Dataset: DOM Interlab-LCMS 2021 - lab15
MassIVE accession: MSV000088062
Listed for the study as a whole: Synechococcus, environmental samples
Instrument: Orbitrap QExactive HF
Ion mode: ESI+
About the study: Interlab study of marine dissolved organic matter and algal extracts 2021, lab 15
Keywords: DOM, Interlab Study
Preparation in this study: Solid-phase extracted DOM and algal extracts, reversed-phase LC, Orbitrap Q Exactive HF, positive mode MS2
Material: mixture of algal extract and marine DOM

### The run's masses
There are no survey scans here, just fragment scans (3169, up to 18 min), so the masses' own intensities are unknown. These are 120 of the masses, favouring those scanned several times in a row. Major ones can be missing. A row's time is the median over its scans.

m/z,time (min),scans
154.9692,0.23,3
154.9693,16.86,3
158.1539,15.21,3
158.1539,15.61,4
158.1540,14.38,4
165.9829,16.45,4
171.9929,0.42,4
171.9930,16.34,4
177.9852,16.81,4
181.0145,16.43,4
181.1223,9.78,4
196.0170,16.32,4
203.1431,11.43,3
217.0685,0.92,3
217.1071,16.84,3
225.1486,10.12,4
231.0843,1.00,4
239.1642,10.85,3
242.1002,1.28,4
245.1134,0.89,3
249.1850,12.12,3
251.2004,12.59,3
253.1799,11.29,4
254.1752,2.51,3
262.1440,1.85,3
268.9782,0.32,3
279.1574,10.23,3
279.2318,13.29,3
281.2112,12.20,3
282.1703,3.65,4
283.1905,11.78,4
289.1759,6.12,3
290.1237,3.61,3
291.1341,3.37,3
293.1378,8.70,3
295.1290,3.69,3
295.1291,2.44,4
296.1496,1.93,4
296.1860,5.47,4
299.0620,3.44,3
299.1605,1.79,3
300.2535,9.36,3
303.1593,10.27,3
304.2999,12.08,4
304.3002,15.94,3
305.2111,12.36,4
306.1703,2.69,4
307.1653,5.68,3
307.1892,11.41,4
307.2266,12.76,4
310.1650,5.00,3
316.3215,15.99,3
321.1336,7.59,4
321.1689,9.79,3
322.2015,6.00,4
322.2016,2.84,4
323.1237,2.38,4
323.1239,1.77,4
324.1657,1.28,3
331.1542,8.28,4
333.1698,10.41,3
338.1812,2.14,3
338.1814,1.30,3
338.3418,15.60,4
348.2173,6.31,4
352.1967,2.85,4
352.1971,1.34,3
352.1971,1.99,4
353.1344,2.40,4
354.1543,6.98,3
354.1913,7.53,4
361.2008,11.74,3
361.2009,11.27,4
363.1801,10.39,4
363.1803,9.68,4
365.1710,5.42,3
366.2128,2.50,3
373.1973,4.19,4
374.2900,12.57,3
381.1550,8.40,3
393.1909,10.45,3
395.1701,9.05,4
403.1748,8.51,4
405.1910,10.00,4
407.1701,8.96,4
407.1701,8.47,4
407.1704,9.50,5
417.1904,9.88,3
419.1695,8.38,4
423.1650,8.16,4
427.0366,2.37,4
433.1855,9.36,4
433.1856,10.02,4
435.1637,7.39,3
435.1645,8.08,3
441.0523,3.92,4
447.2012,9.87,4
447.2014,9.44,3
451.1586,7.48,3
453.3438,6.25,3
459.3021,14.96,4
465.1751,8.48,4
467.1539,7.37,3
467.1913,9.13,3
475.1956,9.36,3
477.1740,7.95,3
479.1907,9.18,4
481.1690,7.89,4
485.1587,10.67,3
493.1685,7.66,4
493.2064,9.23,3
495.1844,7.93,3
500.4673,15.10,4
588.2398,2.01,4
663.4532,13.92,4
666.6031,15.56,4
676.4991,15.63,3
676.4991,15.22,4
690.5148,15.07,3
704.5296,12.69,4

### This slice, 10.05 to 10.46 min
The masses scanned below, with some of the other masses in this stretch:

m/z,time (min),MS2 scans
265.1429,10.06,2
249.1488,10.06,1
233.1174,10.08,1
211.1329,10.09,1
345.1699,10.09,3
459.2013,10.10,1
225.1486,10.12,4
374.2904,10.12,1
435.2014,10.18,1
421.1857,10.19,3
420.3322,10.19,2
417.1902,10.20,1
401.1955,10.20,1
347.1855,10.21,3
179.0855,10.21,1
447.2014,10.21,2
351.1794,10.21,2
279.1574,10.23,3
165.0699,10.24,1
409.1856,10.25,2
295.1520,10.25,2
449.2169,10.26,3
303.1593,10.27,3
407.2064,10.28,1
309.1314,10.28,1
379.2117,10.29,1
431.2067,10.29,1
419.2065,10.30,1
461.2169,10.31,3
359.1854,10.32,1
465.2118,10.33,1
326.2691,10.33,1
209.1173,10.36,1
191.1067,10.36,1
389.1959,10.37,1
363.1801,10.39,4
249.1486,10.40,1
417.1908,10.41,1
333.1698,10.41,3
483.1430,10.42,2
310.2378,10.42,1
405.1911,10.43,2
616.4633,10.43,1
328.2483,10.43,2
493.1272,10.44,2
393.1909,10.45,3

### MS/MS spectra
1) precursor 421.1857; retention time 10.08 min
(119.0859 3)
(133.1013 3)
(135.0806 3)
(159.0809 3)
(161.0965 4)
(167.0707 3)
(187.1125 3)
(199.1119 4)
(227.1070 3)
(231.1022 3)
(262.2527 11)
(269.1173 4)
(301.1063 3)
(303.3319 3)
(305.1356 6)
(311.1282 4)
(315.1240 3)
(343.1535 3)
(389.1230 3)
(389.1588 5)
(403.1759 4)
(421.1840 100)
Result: Mass differences fit H2O to 403.1759. Fragments with one fitting formula: 167.0707 C9H11O3+, 135.0806 C9H11O+, 133.1013 C10H13+, 119.0859 C9H11+. Formula: undetermined. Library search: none.

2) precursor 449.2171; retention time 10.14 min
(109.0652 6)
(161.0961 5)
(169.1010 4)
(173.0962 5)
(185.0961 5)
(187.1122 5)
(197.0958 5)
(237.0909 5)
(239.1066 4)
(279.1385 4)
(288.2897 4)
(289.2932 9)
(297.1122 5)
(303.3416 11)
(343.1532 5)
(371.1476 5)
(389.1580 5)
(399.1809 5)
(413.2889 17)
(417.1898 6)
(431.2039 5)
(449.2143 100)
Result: Fragments with one fitting formula: 173.0962 C12H13O+, 161.0961 C11H13O+, 109.0652 C7H9O+. Formula: undetermined. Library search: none.

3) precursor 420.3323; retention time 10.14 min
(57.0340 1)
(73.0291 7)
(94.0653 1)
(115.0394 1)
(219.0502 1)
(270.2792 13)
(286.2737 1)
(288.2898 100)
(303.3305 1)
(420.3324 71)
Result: Tentative composition C22H46NO6+. (p = 0.81).
Fragment ions:
  73.0291 C3H5O2+
  270.2792 C17H36NO+
  288.2898 C17H38NO2+
  420.3324 C22H46NO6+ (precursor)

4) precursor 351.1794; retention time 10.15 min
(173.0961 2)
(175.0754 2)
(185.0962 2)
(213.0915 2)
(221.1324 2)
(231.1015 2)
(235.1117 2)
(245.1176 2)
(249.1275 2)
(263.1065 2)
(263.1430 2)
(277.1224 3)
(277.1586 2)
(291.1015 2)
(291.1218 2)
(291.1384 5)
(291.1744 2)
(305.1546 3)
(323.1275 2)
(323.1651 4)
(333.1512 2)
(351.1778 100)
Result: Fragments with one fitting formula: 173.0961 C12H13O+. Formula: undetermined. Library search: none.

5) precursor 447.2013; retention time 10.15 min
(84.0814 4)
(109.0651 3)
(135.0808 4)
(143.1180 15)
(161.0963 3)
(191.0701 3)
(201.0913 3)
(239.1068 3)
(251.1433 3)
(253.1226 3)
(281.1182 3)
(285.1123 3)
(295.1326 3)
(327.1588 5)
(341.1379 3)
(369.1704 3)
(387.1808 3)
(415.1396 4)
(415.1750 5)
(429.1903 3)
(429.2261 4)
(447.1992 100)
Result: Mass differences fit CH4O to 415.1750, C2H4O2 to 387.1808. Fragments with one fitting formula: 161.0963 C11H13O+, 143.1180 C7H15N2O+, 135.0808 C9H11O+, 109.0651 C7H9O+, 84.0814 C5H10N+. Formula: undetermined. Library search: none.

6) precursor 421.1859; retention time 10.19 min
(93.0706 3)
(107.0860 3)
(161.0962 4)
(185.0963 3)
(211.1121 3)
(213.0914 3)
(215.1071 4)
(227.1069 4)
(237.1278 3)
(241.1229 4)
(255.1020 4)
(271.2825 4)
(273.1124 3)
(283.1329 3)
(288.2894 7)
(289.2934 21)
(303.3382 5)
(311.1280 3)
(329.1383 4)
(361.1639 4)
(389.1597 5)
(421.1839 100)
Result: Mass differences fit CH4O to 389.1597, C6H12O6 to 241.1229. Fragments with one fitting formula: 161.0962 C11H13O+, 107.0860 C8H11+. Formula: undetermined. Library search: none.

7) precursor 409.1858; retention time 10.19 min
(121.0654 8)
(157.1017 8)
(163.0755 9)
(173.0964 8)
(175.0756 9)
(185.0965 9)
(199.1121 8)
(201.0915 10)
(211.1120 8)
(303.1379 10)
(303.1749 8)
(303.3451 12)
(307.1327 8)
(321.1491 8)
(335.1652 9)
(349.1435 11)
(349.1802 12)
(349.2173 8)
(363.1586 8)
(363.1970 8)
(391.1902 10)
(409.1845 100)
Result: Ion formula C21H29O8+; adduct and structure open. Another ion of the same compound would help confirm this. (p = 0.92).
Fragment ions:
  121.0654 C8H9O+
  157.1017 C12H13+
  163.0755 C10H11O2+
  173.0964 C12H13O+
  175.0756 C11H11O2+
  185.0965 C13H13O+
  199.1121 C14H15O+
  201.0915 C13H13O2+
  211.1120 C15H15O+
  307.1327 C20H19O3+
  409.1845 C21H29O8+ (precursor)

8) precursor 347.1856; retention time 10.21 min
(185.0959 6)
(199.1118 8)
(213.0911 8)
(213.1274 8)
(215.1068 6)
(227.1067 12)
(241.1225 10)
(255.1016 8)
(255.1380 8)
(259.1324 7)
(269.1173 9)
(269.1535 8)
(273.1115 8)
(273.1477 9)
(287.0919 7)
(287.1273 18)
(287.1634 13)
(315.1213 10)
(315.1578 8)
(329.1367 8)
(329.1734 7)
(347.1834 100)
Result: Formula: undetermined. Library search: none.

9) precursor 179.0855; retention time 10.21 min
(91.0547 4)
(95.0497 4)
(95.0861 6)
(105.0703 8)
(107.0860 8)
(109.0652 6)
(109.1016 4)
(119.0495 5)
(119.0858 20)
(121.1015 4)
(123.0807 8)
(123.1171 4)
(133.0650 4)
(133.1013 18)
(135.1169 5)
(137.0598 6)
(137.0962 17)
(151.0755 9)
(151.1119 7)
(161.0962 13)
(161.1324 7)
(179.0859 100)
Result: Fragments with one fitting formula: 105.0703 C8H9+, 91.0547 C7H7+. Formula: undetermined. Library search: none.

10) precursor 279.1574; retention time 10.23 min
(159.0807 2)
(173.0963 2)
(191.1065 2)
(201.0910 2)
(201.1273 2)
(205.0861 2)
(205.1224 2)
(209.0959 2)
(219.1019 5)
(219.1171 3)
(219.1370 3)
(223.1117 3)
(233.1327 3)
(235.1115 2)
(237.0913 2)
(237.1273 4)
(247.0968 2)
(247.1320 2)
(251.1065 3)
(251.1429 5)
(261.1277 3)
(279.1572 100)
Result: Mass differences fit CH4O to 247.1320, C2H4O2 to 219.1370. Formula: undetermined. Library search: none.

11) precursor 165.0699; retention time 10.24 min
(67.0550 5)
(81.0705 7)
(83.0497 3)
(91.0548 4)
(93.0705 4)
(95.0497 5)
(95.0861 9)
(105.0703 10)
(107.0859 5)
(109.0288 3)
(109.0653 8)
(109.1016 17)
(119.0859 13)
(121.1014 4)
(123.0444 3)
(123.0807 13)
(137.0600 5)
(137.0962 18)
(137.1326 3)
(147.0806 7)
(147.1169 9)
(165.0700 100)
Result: Fragments with one fitting formula: 91.0548 C7H7+. Formula: undetermined. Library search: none.

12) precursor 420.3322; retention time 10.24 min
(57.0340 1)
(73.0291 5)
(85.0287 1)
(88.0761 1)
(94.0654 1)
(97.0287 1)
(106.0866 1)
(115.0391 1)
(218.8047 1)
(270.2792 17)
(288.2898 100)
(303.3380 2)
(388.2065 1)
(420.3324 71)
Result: Tentative composition C22H46NO6+. (p = 0.81).
Fragment ions:
  73.0291 C3H5O2+
  270.2792 C17H36NO+
  288.2898 C17H38NO2+
  420.3324 C22H46NO6+ (precursor)

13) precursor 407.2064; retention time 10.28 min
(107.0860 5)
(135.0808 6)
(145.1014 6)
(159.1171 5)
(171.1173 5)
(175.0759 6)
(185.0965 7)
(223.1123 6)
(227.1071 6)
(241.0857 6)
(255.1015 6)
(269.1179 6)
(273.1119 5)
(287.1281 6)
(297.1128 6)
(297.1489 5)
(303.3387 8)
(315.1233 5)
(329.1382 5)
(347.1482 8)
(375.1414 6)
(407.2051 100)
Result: Tentative composition C22H31O7+. (p = 0.87).
Fragment ions:
  107.0860 C8H11+
  135.0808 C9H11O+
  145.1014 C11H13+
  159.1171 C12H15+
  171.1173 C13H15+
  175.0759 C11H11O2+
  185.0965 C13H13O+
  223.1123 C16H15O+
  227.1071 C15H15O2+
  273.1119 C16H17O4+
  287.1281 C17H19O4+
  297.1489 C19H21O3+
  329.1382 C19H21O5+
  407.2051 C22H31O7+ (precursor)

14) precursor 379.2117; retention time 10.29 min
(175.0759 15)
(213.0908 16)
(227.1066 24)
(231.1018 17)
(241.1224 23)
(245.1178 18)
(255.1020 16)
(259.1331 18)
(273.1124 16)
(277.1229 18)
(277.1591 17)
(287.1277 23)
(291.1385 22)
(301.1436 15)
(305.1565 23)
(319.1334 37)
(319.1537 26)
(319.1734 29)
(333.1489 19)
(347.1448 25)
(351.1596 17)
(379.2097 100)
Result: Tentative composition C21H31O6+.

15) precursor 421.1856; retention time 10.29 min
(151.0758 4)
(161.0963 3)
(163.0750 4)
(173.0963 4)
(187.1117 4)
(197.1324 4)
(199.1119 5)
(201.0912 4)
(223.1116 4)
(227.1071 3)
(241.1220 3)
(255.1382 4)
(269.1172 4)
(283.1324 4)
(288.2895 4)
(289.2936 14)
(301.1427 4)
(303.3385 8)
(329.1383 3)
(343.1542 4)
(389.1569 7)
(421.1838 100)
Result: Mass differences fit C6H12O6 to 241.1220. Fragments with one fitting formula: 151.0758 C9H11O2+. Formula: undetermined. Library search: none.

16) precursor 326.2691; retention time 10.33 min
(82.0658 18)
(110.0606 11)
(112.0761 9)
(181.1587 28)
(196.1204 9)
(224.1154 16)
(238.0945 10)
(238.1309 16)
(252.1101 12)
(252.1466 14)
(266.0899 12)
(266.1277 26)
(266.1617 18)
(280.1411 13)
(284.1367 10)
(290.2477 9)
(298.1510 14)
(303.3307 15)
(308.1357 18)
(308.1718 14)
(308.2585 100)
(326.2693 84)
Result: C19H36NO3+; most likely C19H35NO3 as [M+H]+. No structure assigned.

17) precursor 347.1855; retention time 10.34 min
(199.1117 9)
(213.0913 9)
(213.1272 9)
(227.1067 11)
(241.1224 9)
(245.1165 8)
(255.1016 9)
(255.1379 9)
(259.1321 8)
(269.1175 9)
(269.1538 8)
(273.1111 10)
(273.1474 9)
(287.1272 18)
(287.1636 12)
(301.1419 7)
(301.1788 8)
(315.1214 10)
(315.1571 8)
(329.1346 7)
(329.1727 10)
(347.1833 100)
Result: Formula: undetermined. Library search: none.

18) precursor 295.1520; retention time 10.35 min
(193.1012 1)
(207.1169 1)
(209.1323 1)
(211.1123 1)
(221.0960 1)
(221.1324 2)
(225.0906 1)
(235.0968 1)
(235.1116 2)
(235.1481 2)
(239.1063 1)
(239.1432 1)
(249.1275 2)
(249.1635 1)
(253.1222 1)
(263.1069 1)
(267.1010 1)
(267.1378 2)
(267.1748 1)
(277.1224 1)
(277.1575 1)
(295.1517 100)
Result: Likely calcium adduct ion: CaC14H27N2S+. (p = 0.55)

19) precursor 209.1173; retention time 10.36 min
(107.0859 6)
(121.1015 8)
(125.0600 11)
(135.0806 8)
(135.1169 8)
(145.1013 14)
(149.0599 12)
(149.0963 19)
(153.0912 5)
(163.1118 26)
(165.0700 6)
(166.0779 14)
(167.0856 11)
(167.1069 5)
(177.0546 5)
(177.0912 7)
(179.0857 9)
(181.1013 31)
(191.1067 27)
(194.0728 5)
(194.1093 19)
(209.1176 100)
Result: Ion formula C12H17O3+; adduct and structure open. (p = 1.00).
Fragment ions:
  107.0859 C8H11+
  121.1015 C9H13+ (C3H4O3 lost)
  125.0600 C7H9O2+ (C5H8O lost)
  135.0806 C9H11O+ (C3H6O2 lost)
  135.1169 C10H15+ (C2H2O3 lost)
  145.1013 C11H13+ (CH2O2 + H2O lost)
  149.0599 C9H9O2+ (C3H8O lost)
  149.0963 C10H13O+ (C2H4O2 lost)
  153.0912 C9H13O2+ (C3H4O lost)
  163.1118 C11H15O+ (CH2O2 lost)
  167.1069 C10H15O2+ (C2H2O lost)
  177.0912 C11H13O2+ (CH4O lost)
  191.1067 C12H15O2+ (H2O lost)
  209.1176 C12H17O3+ (precursor)

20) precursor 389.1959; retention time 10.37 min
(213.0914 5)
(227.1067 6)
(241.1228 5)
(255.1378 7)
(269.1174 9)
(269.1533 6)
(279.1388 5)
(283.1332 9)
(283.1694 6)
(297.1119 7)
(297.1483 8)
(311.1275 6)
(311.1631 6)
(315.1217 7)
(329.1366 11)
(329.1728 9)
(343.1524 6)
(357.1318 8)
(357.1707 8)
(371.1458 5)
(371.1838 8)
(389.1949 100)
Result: C22H29O6+; most likely C22H28O6 as [M+H]+. No structure assigned. (p = 0.76).
Fragment ions:
  213.0914 C14H13O2+
  227.1067 C15H15O2+
  241.1228 C16H17O2+
  255.1378 C17H19O2+
  269.1174 C17H17O3+
  279.1388 C19H19O2+
  283.1332 C18H19O3+
  283.1694 C19H23O2+
  297.1483 C19H21O3+ (C3H8O3 lost)
  357.1707 C21H25O5+ (CH4O lost)
  389.1949 C22H29O6+ (precursor)

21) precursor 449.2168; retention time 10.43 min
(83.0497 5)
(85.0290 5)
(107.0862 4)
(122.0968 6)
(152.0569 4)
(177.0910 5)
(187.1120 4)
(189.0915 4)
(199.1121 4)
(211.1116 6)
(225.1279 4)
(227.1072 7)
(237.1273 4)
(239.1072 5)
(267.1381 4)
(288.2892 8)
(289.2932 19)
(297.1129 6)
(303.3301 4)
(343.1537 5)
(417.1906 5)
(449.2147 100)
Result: Mass differences fit CH4O to 417.1906. Fragments with one fitting formula: 122.0968 C8H12N+, 107.0862 C8H11+, 85.0290 C4H5O2+, 83.0497 C5H7O+. Formula: undetermined. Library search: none.

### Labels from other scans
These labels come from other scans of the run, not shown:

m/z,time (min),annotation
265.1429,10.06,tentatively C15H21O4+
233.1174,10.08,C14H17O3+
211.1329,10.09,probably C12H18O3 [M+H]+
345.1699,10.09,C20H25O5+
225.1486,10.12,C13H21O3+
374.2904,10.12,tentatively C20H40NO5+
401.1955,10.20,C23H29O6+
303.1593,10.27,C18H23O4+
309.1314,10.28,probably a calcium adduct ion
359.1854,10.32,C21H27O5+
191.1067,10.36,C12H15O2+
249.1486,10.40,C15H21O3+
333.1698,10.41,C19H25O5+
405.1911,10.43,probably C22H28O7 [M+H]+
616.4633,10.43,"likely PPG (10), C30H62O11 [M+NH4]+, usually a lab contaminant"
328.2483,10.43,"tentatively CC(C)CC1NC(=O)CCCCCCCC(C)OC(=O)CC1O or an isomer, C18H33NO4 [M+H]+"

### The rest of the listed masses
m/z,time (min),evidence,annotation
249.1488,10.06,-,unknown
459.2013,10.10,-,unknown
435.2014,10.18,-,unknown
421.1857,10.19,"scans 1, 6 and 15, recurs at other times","unknown (perhaps background, or a peak's tail)"
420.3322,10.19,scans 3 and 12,tentatively C22H46NO6+
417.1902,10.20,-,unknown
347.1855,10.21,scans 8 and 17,unknown
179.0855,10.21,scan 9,unknown
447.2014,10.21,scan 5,unknown
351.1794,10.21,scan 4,unknown
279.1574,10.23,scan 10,unknown
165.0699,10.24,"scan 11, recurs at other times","unknown (perhaps background, or a peak's tail)"
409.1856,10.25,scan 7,probably C21H29O8+
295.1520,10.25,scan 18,probably a calcium adduct ion
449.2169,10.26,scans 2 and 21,unknown
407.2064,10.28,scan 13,tentatively C22H31O7+
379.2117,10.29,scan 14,tentatively C21H31O6+
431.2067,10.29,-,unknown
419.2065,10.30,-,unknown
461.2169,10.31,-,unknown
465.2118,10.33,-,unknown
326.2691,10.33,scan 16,probably C19H35NO3 [M+H]+
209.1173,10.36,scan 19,C12H17O3+
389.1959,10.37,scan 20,probably C22H28O6 [M+H]+
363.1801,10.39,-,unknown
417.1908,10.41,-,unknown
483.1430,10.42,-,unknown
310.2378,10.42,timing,probably [M+H-H2O]+ of the molecule that gives 328.2483 (tentatively CC(C)CC1NC(=O)CCCCCCCC(C)OC(=O)CC1O or an isomer)
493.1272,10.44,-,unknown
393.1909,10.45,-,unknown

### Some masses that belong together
- At 10.43 min, 2 masses probably come from one molecule, tentatively CC(C)CC1NC(=O)CCCCCCCC(C)OC(=O)CC1O or an isomer (C18H33NO4): 328.2483 [M+H]+ and 310.2378 [M+H-H2O]+.